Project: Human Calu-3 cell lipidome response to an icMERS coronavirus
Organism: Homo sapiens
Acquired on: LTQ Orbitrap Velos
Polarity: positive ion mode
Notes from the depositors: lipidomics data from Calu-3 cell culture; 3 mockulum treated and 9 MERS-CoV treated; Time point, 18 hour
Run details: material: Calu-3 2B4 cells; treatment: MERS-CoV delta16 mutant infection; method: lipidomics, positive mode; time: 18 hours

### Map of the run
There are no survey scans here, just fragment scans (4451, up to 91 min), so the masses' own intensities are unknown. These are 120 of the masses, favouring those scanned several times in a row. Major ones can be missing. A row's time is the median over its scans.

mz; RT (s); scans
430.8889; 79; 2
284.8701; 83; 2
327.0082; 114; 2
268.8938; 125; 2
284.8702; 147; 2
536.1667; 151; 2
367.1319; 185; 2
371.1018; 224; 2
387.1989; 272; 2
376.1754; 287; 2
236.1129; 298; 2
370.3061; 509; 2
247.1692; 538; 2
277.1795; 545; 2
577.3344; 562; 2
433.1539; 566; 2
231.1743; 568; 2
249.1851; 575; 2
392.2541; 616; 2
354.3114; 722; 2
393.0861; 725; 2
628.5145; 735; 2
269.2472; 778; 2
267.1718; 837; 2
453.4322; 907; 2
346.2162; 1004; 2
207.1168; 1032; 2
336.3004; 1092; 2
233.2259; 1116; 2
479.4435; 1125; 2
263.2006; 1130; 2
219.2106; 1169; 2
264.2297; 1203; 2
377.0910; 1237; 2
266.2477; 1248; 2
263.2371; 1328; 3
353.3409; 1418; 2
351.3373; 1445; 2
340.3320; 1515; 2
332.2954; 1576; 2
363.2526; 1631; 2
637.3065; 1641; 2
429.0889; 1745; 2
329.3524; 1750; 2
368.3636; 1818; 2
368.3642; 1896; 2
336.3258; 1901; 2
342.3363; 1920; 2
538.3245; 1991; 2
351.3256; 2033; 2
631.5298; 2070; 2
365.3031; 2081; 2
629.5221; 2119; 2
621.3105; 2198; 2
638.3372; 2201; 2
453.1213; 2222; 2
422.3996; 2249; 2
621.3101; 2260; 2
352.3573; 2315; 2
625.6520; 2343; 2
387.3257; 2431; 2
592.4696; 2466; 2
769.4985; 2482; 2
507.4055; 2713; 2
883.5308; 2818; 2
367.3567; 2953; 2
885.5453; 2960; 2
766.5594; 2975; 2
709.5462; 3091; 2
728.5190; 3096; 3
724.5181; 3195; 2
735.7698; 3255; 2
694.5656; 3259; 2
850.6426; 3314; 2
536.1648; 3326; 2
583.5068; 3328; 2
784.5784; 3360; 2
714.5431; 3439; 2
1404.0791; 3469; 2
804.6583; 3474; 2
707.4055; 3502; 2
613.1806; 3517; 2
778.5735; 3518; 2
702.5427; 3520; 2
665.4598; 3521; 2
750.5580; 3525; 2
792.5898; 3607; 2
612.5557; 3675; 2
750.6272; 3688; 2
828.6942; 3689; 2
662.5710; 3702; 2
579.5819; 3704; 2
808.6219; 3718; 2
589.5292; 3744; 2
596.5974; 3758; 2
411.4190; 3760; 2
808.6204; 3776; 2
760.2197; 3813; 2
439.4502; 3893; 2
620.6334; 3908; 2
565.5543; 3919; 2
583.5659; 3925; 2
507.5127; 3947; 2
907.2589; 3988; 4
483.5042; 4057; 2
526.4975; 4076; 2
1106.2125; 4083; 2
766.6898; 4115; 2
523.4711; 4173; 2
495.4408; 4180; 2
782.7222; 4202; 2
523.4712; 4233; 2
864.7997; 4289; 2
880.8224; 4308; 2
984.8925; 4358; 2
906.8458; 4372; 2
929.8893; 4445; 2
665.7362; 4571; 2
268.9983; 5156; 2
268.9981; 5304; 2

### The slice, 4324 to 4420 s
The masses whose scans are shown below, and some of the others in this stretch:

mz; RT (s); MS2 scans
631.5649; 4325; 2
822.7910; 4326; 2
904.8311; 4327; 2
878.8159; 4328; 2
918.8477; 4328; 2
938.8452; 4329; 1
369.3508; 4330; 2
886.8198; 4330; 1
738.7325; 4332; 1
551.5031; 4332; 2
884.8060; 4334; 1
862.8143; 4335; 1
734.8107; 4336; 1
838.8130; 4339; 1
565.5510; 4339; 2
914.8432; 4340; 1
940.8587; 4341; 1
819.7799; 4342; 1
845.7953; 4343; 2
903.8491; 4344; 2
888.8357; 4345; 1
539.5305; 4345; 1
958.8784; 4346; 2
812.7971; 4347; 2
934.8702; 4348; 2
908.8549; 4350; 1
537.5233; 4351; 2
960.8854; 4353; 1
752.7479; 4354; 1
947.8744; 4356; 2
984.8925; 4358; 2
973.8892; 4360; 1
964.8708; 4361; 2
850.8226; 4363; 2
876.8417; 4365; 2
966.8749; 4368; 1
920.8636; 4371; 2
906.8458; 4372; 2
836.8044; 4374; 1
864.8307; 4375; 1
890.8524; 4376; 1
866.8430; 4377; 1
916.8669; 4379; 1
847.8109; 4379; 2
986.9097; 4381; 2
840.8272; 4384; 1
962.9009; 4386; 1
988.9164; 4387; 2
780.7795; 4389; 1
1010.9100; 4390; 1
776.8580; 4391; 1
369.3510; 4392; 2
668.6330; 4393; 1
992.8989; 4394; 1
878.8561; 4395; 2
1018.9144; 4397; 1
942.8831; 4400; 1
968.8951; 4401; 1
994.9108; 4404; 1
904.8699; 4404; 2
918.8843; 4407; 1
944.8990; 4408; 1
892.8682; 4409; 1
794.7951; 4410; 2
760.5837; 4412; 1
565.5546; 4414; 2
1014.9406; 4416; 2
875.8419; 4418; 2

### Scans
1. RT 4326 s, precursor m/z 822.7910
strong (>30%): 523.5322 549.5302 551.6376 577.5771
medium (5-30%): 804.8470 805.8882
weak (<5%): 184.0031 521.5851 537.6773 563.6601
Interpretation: Ion formula probably C52H104NO5+.

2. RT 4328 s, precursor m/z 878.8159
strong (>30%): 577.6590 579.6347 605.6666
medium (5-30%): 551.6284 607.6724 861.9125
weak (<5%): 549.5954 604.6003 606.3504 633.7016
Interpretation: Ion formula probably C55H108NO6+. A better scan would help confirm this.

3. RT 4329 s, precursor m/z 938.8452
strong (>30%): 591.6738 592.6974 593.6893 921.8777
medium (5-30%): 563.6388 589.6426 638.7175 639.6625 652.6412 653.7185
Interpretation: Ion formula probably C61H110NO5+. What was isolated is the M+2 isotope of that ion.

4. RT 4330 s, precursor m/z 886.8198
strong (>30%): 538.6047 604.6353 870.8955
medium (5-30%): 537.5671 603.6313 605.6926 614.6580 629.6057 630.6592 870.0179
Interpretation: Ion formula probably C57H108NO5+. A better scan would help confirm this.

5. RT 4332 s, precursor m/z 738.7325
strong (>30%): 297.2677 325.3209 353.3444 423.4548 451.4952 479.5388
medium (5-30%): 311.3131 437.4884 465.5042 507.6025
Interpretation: Ion formula probably C47H96NO4+.

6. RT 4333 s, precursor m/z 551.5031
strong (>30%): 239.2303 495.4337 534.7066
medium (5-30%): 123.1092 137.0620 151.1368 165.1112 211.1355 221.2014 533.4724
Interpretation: The ion is C35H67O4+. A better scan would help confirm this.

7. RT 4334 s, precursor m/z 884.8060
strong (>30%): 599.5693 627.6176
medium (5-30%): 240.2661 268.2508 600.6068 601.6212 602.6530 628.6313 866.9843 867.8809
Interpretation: Ion formula probably C57H106NO5+.

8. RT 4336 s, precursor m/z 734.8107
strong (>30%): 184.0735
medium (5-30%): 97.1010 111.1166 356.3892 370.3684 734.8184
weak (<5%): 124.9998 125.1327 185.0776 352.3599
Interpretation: Fragments with one fitting formula: 111.1166 C8H15+, 97.1010 C7H13+. Formula: undetermined. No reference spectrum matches.

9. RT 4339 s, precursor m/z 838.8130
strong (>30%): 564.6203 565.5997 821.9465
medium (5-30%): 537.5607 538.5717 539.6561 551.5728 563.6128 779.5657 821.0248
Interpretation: Ion formula probably C53H106NO5+. What was isolated is the M+2 isotope of that ion.

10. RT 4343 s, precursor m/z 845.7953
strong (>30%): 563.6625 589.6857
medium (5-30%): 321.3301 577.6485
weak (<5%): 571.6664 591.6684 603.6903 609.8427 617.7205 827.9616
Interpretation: Ion formula probably C55H105O5+. A better scan would help confirm this.

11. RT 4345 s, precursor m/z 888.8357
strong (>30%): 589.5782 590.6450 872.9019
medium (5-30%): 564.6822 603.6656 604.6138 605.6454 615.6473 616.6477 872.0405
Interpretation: Ion formula probably C57H110NO5+. A better scan would help confirm this.

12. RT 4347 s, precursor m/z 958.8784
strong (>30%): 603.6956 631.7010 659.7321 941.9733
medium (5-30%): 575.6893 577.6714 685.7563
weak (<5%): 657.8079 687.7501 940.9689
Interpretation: The ion is C61H116NO6+. A better scan would help confirm this. (p = 0.98).
Assigned peaks: 685.7563 C49H97+

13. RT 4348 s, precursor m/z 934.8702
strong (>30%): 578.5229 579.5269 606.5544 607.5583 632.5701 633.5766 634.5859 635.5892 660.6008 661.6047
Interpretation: The ion is C59H114NO6+. What was isolated is the M+2 isotope of that ion.

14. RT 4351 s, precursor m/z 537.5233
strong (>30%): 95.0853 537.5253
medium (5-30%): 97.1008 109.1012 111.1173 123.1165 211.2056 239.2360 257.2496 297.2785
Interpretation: Ranked ion formulas (unconfirmed): C35H69O3+, score 0.85. If right, neutral C35H68O3, [M+H]+. Under C35H69O3+: fragment formulas: 297.2785 C19H37O2+, 239.2360 C16H31O+, 211.2056 C14H27O+, 123.1165 C9H15+, 111.1173 C8H15+, 109.1012 C8H13+, 97.1008 C7H13+, 95.0853 C7H11+. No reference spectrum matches.

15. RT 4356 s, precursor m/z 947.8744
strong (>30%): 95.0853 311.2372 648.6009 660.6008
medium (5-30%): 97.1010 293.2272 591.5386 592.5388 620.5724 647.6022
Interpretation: Ion formula probably C59H115N2O6+. This ion alone may not settle the call. (p = 0.71).
Assigned peaks: 95.0853 C7H11+ | 97.1010 C7H13+ | 293.2272 C22H29+ | 311.2372 C22H31O+

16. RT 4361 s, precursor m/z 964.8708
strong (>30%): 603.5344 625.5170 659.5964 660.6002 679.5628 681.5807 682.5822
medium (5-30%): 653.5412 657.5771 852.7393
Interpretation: Ion formula probably C63H114NO5+. A better scan would help confirm this. (p = 0.73).
Assigned peaks: 603.5344 C39H71O4+ | 625.5170 C41H69O4+ | 659.5964 C43H79O4+ | 681.5807 C45H77O4+

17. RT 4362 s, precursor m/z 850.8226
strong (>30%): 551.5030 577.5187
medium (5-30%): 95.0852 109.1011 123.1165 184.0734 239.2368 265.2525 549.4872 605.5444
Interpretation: Ion formula probably C54H108NO5+. A better scan would help confirm this. Some main peaks are unassigned, so the spectrum may be mixed.

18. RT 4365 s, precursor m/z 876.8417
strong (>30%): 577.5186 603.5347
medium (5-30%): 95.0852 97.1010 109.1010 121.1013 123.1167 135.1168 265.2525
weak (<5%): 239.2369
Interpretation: Fragments with one fitting formula: 135.1168 C10H15+, 123.1167 C9H15+, 121.1013 C9H13+, 109.1010 C8H13+, 97.1010 C7H13+, 95.0852 C7H11+. Formula: undetermined. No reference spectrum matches.

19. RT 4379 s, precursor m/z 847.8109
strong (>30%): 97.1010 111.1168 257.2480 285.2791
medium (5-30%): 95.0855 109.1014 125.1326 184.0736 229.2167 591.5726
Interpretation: Ion formula probably C55H107O5+.
Assigned peaks: 95.0855 C7H11+ | 97.1010 C7H13+ | 109.1014 C8H13+ | 111.1168 C8H15+ | 125.1326 C9H17+ | 229.2167 C14H29O2+ | 257.2480 C16H33O2+ | 285.2791 C18H37O2+ | 591.5726 C39H75O3+

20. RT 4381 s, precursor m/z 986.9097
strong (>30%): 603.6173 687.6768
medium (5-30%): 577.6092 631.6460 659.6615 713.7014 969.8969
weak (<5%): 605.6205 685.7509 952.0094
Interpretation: The ion is C63H120NO6+. A better scan would help confirm this.

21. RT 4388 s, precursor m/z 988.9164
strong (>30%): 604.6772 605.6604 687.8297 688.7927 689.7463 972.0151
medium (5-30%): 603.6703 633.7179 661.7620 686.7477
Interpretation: Ion formula probably C63H120NO6+. What was isolated is the M+2 isotope of that ion.

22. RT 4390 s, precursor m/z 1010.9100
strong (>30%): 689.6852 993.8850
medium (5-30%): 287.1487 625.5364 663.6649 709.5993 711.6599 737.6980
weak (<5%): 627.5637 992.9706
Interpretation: Ion formula probably C65H120NO6+. (p = 0.79).
Assigned peaks: 287.1487 C14H23O6+ | 663.6649 C44H87O3+ | 689.6852 C49H87N+• | 993.8850 C65H117O6+ loss of NH3

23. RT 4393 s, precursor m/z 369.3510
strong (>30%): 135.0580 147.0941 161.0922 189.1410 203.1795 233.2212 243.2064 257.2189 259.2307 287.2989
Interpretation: Ion formula probably C27H45+. A better scan would help confirm this. Some main peaks are unassigned, so the spectrum may be mixed.

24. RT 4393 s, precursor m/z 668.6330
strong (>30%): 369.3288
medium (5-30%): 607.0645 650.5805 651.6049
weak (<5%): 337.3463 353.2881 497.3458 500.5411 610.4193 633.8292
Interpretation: The ion is C45H82NO2+. A better scan would help confirm this. Some main peaks are unassigned, so the spectrum may be mixed.

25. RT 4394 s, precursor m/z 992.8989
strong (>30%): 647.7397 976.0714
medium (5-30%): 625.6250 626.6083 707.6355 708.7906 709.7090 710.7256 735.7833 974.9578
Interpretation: Ion formula probably C65H118NO5+. A better scan would help confirm this.

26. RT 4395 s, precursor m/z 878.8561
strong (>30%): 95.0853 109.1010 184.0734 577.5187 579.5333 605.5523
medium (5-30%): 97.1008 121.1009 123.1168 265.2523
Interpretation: Fragments with one fitting formula: 123.1168 C9H15+, 121.1009 C9H13+, 109.1010 C8H13+, 97.1008 C7H13+, 95.0853 C7H11+. Formula: undetermined. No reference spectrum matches.

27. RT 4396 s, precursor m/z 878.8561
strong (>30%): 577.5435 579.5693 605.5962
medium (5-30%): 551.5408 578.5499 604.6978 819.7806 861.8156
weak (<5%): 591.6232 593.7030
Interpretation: Ion formula probably C56H112NO5+. A better scan would help confirm this. (p = 0.69).
Assigned peaks: 551.5408 C36H71O3+ | 578.5499 C37H72NO3+ | 579.5693 C38H75O3+ | 819.7806 C53H103O5+ loss of C3H9N

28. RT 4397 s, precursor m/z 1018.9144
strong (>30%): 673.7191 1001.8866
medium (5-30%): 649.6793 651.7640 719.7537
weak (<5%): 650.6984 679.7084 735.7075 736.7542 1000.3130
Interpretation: Ion formula probably C67H120NO5+. A better scan would help confirm this.

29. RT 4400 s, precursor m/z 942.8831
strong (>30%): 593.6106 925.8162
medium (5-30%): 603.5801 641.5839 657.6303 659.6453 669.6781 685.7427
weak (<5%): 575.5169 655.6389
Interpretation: Ion formula probably C61H116NO5+. A better scan would help confirm this. Some main peaks are unassigned, so the spectrum may be mixed.

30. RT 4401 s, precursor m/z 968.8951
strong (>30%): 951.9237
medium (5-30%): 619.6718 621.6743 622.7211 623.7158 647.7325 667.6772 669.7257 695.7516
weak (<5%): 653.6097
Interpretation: Ion formula probably C63H118NO5+. A better scan would help confirm this. Some main peaks are unassigned, so the spectrum may be mixed.

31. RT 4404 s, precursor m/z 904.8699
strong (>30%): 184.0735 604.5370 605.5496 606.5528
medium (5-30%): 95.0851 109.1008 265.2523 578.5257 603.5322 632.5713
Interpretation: Fragments with one fitting formula: 109.1008 C8H13+, 95.0851 C7H11+. Formula: undetermined. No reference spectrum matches.

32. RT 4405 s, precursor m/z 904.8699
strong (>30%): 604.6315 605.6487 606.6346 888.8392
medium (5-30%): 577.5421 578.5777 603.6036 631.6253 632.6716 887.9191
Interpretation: Ion formula probably C58H114NO5+. A better scan would help confirm this.

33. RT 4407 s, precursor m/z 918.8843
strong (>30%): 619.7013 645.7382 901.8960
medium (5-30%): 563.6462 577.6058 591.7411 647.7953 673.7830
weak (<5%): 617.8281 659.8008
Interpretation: Ion formula probably C59H116NO5+. A better scan would help confirm this.

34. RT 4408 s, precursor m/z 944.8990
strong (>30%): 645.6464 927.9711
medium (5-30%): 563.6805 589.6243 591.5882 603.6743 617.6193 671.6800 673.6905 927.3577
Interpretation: Ion formula probably C61H118NO5+. A better scan would help confirm this.

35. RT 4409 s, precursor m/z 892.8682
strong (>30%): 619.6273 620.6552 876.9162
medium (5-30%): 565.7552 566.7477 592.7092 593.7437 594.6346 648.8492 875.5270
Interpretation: Ion formula probably C57H114NO5+.

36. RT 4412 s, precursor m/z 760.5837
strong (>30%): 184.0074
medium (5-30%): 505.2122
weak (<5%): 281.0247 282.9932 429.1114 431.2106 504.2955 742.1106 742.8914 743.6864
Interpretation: The ion is C42H83NO8P+. (p = 0.96) Class: Glycerophospholipids. A better scan would help confirm this.

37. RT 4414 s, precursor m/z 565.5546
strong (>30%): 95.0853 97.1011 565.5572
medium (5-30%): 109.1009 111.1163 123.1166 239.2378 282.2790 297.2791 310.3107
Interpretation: Ranked ion formulas (unconfirmed): C37H73O3+, score 0.69. If right, neutral C37H72O3, [M+H]+. Under C37H73O3+: fragments: 297.2791 C19H37O2+, 239.2378 C16H31O+, 123.1166 C9H15+, 111.1163 C8H15+, 109.1009 C8H13+, 97.1011 C7H13+, 95.0853 C7H11+. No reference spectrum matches.

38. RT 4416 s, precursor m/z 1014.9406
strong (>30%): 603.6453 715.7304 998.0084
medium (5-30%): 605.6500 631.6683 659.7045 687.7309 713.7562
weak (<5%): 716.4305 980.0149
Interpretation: Ion formula probably C65H124NO6+. A better scan would help confirm this. (p = 0.73).
Assigned peaks: 603.6453 C42H83O+ | 659.7045 C46H91O+ | 713.7562 C50H97O+ | 715.7304 C49H95O2+

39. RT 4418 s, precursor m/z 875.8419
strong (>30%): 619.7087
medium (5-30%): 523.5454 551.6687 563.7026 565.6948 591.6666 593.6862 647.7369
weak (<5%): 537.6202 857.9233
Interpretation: The ion is C57H111O5+. A better scan would help confirm this.

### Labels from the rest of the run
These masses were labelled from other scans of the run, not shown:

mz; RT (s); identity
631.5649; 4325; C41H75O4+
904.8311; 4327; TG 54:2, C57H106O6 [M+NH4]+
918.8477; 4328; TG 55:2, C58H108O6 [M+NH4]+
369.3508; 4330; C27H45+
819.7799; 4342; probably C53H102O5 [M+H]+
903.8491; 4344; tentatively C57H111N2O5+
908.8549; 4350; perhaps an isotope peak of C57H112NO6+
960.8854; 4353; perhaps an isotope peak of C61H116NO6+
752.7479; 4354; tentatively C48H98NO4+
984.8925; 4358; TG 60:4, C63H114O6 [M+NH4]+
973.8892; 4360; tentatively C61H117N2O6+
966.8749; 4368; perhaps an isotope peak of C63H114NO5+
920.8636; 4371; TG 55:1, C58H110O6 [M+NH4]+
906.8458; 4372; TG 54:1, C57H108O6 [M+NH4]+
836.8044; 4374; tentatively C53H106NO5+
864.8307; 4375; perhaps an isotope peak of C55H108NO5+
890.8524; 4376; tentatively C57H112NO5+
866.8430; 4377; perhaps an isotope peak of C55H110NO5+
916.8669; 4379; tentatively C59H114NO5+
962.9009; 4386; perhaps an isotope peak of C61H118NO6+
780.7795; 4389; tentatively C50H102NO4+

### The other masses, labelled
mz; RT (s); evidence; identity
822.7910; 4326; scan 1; tentatively C52H104NO5+
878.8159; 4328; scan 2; tentatively C55H108NO6+
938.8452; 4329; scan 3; perhaps an isotope peak of C61H110NO5+
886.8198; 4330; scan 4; tentatively C57H108NO5+
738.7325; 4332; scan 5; tentatively C47H96NO4+
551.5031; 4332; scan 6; probably C35H67O4+
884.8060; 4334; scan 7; tentatively C57H106NO5+
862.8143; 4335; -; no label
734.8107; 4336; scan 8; no label
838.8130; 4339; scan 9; perhaps an isotope peak of C53H106NO5+
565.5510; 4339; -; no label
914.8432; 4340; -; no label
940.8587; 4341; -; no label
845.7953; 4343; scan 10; tentatively C55H105O5+
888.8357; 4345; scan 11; tentatively C57H110NO5+
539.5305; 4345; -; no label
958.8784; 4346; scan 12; probably C61H116NO6+
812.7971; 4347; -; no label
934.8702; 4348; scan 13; perhaps an isotope peak of C59H114NO6+
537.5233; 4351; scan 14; no label
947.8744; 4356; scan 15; tentatively C59H115N2O6+
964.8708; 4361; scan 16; tentatively C63H114NO5+
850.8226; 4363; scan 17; tentatively C54H108NO5+ (the spectrum may be mixed)
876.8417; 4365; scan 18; no label
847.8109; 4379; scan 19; tentatively C55H107O5+
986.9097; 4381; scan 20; probably C63H120NO6+
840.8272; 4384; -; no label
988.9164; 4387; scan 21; perhaps an isotope peak of C63H120NO6+
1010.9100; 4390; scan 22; tentatively C65H120NO6+
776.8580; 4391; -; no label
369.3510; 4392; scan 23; tentatively C27H45+ (the spectrum may be mixed)
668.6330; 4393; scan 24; probably C45H82NO2+ (the spectrum may be mixed)
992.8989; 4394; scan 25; tentatively C65H118NO5+
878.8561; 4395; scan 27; tentatively C56H112NO5+
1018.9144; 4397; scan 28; tentatively C67H120NO5+
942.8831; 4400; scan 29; tentatively C61H116NO5+ (the spectrum may be mixed)
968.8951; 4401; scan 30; tentatively C63H118NO5+ (the spectrum may be mixed)
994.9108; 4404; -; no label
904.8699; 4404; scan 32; tentatively C58H114NO5+
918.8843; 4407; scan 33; tentatively C59H116NO5+
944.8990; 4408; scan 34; tentatively C61H118NO5+
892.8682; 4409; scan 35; tentatively C57H114NO5+
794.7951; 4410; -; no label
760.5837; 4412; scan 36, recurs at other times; probably C42H83NO8P+ (perhaps background, or a peak's tail)
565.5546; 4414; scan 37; no label
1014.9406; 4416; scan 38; tentatively C65H124NO6+
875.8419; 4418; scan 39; probably C57H111O5+